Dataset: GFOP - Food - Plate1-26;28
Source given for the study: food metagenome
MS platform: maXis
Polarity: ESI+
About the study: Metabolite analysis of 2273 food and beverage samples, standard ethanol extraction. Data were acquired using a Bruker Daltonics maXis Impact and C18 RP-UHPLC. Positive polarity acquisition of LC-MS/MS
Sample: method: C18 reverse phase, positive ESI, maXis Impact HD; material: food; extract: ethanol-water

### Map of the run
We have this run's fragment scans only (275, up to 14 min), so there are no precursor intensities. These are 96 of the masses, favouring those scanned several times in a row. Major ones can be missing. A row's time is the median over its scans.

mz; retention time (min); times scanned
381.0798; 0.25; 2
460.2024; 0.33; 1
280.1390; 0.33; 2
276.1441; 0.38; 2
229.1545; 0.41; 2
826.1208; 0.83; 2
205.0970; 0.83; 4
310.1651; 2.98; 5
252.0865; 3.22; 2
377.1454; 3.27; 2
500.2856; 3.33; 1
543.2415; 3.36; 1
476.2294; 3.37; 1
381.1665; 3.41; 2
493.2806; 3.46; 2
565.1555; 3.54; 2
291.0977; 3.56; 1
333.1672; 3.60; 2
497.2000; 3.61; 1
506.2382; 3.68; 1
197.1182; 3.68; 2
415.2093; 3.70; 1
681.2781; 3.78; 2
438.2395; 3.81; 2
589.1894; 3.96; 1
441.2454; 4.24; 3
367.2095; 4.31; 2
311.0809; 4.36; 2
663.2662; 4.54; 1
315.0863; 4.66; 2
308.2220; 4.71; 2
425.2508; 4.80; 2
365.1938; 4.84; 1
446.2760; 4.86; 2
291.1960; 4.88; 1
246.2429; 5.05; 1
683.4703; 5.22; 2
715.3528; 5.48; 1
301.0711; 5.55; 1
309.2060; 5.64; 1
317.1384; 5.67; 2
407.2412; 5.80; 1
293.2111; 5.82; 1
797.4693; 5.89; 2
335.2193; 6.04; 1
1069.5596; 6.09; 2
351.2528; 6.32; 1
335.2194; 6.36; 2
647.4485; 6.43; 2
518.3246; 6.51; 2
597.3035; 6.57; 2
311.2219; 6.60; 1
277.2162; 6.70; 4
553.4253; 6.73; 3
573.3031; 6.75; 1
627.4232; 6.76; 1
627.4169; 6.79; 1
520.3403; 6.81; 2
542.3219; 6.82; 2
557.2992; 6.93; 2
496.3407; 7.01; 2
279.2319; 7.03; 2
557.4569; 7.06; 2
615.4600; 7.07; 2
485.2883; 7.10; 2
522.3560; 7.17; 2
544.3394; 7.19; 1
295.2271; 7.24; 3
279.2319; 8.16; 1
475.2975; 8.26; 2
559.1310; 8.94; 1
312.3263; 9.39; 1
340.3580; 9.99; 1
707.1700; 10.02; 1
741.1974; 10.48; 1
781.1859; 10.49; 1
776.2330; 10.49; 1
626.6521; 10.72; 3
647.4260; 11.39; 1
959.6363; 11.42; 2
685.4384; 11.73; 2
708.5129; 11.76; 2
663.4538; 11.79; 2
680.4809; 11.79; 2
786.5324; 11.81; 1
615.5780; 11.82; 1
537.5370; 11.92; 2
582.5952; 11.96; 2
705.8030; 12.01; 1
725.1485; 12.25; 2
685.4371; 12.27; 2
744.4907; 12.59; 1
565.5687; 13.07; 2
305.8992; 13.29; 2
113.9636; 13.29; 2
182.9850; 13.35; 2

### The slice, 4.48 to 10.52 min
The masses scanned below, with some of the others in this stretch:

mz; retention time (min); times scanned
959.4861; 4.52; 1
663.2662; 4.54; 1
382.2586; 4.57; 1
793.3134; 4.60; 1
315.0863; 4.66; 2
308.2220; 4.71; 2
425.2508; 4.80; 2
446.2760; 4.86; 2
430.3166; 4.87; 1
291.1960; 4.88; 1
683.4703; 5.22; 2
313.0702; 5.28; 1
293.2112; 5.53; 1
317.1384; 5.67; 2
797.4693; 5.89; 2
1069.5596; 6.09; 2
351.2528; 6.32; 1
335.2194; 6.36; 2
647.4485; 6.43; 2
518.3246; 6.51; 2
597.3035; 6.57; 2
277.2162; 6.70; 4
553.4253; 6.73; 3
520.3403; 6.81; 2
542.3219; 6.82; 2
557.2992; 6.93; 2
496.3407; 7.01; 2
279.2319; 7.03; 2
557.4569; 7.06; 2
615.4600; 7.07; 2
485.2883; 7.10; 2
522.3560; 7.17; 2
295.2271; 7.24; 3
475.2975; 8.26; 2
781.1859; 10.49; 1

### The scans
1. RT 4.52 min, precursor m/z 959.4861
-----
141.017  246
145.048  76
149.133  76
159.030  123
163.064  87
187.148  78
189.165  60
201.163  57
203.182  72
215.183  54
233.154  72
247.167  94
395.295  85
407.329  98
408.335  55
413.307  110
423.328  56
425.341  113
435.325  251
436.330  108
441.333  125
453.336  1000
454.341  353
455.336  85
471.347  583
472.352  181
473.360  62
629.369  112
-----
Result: [M+H]+ of C47H74O20; a weak lead is CC1(C)CCC2(C(=O)OC3OC(CO)C(O)C(O)C3O)CCC3(C)C(=CCC4C5(C)CC(O)C(OC6OC(C(=O)O)C(O)C(OC7OCC(O)C(O)C7O)C6O)C(C)(CO)C5CCC43C)C2C1 or something close to it. (p = 0.52).
Ranked candidates for C47H74O20 [M+H]+: CC1(C)CCC2(C(=O)OC3OC(CO)C(O)C(O)C3O)CCC3(C)C(=CCC4C5(C)CC(O)C(OC6OC(C(=O)O)C(O)C(OC7OCC(O)C(O)C7O)C6O)C(C)(CO)C5CCC43C)C2C1 0.10; none of these 0.90
Peaks: m/z 149.133 C11H17+; m/z 159.030 C6H7O5+; m/z 187.148 C14H19+; m/z 233.154 C15H21O2+; m/z 395.295 C27H39O2+; m/z 425.341 C29H45O2+; m/z 435.325 C30H43O2+; m/z 453.336 C30H45O3+; m/z 455.336 C26H47O6+; m/z 471.347 C30H47O4+; m/z 629.369 C36H53O9+

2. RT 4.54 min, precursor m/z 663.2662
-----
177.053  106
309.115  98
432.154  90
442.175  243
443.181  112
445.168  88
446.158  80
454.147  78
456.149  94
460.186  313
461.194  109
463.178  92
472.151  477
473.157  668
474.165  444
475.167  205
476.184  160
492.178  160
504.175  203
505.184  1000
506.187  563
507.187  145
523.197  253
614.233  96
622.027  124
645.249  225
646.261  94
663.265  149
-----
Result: Best ion formula, uncertain: C34H39N4O10+. (p = 0.50).
Peaks: m/z 177.053 C8H7N3O2+•; m/z 432.154 C24H22N3O5+; m/z 442.175 C26H24N3O4+; m/z 454.147 C19H24N3O10+; m/z 460.186 C26H26N3O5+; m/z 461.194 C26H27N3O5+•; m/z 472.151 C26H22N3O6+; m/z 473.157 C26H23N3O6+•; m/z 474.165 C26H24N3O6+; m/z 476.184 C28H28O7+•; m/z 492.178 C28H28O8+•; m/z 504.175 C27H26N3O7+; m/z 523.197 C29H31O9+; m/z 663.265 C34H39N4O10+ (precursor)

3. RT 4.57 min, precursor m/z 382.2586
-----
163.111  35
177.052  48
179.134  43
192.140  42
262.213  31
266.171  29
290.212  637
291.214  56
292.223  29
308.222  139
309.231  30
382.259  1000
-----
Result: Likely formula C21H35NO5 ([M+H]+, ion C21H36NO5+). (p = 0.87).
Peaks: m/z 163.111 C11H15O+; m/z 290.212 C18H28NO2+ (loss of C3H8O3); m/z 308.222 C18H30NO3+ (loss of C3H6O2); m/z 382.259 C21H36NO5+ (precursor)

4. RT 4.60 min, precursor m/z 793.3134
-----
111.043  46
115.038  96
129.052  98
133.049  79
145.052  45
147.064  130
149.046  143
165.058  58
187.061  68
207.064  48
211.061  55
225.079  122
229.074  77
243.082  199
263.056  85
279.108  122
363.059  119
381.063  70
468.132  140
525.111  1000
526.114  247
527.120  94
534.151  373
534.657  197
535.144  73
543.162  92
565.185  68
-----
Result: Small ions: 149.046 C6H5N4O+, 115.038 C5H7O3+. No formula scored well. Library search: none.

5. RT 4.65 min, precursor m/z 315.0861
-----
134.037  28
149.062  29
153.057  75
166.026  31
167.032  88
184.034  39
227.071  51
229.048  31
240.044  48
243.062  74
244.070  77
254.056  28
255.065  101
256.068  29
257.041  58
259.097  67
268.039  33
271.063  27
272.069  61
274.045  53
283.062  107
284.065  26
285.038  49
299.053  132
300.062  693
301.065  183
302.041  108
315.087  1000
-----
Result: Mass differences fit C2H4O2 to 255.065. No formula scored well. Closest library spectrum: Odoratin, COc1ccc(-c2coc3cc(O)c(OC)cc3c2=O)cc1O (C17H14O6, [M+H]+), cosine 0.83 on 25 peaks; too weak to name it.

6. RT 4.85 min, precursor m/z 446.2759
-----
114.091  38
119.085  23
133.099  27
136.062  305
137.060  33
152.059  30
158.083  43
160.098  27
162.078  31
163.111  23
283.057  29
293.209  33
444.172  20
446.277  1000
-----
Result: Small ions: 137.060 C8H9O2+, 136.062 C5H6N5+. Often a marker: 136.062 (protonated adenine); isomers are possible. No formula scored well. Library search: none.

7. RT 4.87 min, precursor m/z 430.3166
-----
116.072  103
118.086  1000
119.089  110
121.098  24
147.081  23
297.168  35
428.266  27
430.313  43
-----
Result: Best ion formula, uncertain: C23H44NO6+. This scan alone may not settle the call. (p = 0.78).
Peaks: m/z 118.086 C5H12NO2+; m/z 430.313 C23H44NO6+ (precursor)

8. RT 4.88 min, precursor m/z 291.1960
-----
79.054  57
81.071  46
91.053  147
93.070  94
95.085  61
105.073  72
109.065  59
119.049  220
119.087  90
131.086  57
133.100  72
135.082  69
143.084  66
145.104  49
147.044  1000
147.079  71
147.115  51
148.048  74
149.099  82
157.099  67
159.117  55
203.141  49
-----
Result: Best ion formula, uncertain: C18H27O3+. (p = 0.76).
Peaks: m/z 79.054 C6H7+; m/z 81.071 C6H9+; m/z 91.053 C7H7+; m/z 93.070 C7H9+; m/z 95.085 C7H11+; m/z 109.065 C7H9O+; m/z 119.049 C8H7O+; m/z 131.086 C10H11+; m/z 133.100 C10H13+; m/z 147.044 C9H7O2+; m/z 159.117 C12H15+

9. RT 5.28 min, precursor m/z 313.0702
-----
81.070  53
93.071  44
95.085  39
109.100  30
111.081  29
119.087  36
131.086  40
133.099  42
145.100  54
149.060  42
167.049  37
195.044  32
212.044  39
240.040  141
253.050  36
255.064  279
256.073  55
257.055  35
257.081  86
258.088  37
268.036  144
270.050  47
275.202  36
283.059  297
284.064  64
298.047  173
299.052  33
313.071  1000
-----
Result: Likely formula C17H12O6 ([M+H]+, ion C17H13O6+).

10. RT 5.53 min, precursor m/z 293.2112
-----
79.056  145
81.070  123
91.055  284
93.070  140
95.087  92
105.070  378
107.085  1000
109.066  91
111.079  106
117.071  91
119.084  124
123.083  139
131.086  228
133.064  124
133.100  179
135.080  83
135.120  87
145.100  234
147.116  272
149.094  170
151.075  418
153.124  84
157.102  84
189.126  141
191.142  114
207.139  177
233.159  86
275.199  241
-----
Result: Likely formula C18H28O3 ([M+H]+, ion C18H29O3+). (p = 0.71).
Peaks: m/z 81.070 C6H9+; m/z 91.055 C7H7+; m/z 93.070 C7H9+; m/z 105.070 C8H9+; m/z 107.085 C8H11+; m/z 117.071 C9H9+; m/z 131.086 C10H11+; m/z 133.064 C9H9O+; m/z 135.080 C9H11O+; m/z 145.100 C11H13+; m/z 147.116 C11H15+; m/z 151.075 C9H11O2+; m/z 189.126 C13H17O+; m/z 191.142 C13H19O+; m/z 207.139 C13H19O2+ (loss of C5H10O)

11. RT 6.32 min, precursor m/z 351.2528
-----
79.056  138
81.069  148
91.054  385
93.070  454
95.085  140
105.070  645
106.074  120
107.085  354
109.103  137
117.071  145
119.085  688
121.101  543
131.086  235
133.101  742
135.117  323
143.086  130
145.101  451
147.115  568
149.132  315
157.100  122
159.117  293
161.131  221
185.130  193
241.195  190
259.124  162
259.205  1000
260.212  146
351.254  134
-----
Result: Likely formula C21H34O4 ([M+H]+, ion C21H35O4+). (p = 0.92).
Peaks: m/z 81.069 C6H9+; m/z 91.054 C7H7+; m/z 93.070 C7H9+; m/z 95.085 C7H11+; m/z 105.070 C8H9+; m/z 107.085 C8H11+; m/z 117.071 C9H9+; m/z 119.085 C9H11+; m/z 121.101 C9H13+; m/z 131.086 C10H11+; m/z 133.101 C10H13+; m/z 135.117 C10H15+; m/z 143.086 C11H11+; m/z 145.101 C11H13+; m/z 149.132 C11H17+; m/z 159.117 C12H15+; m/z 241.195 C18H25+; m/z 259.205 C18H27O+ (loss of C3H8O3); m/z 351.254 C21H35O4+ (precursor)

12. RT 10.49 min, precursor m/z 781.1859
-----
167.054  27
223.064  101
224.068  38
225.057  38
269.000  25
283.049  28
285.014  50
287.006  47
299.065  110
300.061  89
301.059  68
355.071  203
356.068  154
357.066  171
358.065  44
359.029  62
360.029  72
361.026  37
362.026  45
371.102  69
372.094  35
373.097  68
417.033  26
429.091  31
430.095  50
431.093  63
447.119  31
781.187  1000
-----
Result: Likely siloxane background ion. This scan alone may not settle the call. (p = 0.93)

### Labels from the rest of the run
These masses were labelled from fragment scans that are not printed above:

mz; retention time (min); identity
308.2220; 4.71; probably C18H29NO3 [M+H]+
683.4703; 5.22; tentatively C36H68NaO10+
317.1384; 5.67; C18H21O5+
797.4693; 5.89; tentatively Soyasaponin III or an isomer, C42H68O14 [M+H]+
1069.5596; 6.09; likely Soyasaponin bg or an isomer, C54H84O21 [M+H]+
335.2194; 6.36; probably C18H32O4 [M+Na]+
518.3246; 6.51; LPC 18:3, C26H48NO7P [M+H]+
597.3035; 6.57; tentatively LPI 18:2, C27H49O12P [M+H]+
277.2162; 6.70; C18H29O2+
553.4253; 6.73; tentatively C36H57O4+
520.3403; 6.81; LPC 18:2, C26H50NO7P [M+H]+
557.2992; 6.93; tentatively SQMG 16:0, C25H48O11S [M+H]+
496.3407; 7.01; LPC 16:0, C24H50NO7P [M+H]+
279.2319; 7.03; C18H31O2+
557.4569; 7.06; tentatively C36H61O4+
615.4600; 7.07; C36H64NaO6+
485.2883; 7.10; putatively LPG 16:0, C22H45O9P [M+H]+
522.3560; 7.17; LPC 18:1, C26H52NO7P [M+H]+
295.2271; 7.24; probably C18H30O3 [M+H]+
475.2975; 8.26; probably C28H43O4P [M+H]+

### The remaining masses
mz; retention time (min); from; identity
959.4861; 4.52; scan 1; tentatively CC1(C)CCC2(C(=O)OC3OC(CO)C(O)C(O)C3O)CCC3(C)C(=CCC4C5(C)CC(O)C(OC6OC(C(=O)O)C(O)C(OC7OCC(O)C(O)C7O)C6O)C(C)(CO)C5CCC43C)C2C1 or an isomer, C47H74O20 [M+H]+
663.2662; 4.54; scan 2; tentatively C34H39N4O10+
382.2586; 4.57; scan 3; probably C21H35NO5 [M+H]+
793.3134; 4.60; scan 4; unassigned
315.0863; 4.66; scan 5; unassigned
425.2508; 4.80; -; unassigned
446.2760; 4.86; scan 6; unassigned
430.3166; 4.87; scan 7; tentatively C23H44NO6+
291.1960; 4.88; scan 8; tentatively C18H27O3+
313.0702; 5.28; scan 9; probably C17H12O6 [M+H]+
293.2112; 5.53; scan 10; probably C18H28O3 [M+H]+
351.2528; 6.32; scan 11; probably C21H34O4 [M+H]+
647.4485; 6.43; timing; probably [2M+Na]+ of the molecule that gives 335.2194 (C18H32O4)
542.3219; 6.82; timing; probably [M+Na]+ of the molecule that gives 520.3403 (LPC 18:2)
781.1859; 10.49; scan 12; probably a siloxane background ion

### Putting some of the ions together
- At 6.36 min, 2 masses probably come from one molecule, C18H32O4: 335.2194 [M+Na]+ and 647.4485 [2M+Na]+.
- At 6.81 min, 2 masses probably come from one molecule, LPC 18:2 (C26H50NO7P): 520.3403 [M+H]+ and 542.3219 [M+Na]+.